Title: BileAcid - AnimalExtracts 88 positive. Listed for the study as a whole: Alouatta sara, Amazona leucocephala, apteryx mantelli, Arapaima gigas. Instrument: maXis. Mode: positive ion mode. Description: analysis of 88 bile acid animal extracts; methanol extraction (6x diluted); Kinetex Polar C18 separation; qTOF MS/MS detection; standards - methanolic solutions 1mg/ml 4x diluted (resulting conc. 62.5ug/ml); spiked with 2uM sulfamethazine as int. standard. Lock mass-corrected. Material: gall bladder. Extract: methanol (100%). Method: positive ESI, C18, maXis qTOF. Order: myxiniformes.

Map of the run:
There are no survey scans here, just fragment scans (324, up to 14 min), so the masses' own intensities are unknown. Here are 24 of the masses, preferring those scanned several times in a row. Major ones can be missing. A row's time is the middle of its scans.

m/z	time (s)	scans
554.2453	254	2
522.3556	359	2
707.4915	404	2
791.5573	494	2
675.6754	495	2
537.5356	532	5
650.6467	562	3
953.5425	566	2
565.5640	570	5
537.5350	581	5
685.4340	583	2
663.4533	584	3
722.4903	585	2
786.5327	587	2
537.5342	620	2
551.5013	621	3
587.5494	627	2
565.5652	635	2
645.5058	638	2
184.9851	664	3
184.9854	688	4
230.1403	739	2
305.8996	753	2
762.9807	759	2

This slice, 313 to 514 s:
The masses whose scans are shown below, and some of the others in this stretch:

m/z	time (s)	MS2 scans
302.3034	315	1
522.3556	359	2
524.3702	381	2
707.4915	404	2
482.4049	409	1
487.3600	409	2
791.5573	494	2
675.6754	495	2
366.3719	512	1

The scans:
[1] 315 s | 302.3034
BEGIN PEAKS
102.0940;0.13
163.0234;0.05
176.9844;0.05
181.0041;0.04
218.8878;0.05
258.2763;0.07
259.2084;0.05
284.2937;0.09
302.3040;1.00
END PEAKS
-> Tentative composition C18H40NO2+. A better scan would help confirm this.

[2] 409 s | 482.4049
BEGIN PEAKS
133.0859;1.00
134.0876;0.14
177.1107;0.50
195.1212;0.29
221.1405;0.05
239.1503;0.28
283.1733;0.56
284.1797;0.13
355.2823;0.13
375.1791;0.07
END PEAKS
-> Tentative composition C25H56NO7+. This spectrum alone may not be enough to confirm it. Confidence 0.69.
Possible structures for C25H52O7 [M+NH4]+ (probability):
  CCCCCCCCCCCCCOCCOCCOCCOCCOCCOCCO (0.14)
  CCCCCCCCCCCC(C)OCCOCCOCCOCCOCCOCCO (in silico) (0.06)
  something else (0.80)
Peak assignments:
  283.1733 = C12H27O7+
  239.1503 = C10H23O6+

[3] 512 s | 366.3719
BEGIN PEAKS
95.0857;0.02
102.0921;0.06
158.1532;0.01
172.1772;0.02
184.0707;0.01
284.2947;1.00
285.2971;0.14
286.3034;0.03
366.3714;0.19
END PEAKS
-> Likely N-cyclohexyloctadecanamide, CCCCCCCCCCCCCCCCCC(=O)NC1CCCCC1 or a close isomer (C24H47NO, [M+H]+). Confidence 0.77. Class: Fatty Acyls.
Peak assignments:
  366.3714 = precursor
  284.2947 = C18H38NO+
  102.0921 = C5H12NO+

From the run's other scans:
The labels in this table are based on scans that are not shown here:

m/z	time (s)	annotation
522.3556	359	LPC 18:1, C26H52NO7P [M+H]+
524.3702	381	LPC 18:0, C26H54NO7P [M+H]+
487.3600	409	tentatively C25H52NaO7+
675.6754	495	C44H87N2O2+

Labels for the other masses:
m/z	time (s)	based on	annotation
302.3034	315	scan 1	tentatively C18H40NO2+
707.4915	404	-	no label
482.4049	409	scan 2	tentatively C25H56NO7+
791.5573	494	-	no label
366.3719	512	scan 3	likely N-cyclohexyloctadecanamide or an isomer, C24H47NO [M+H]+, usually a lab contaminant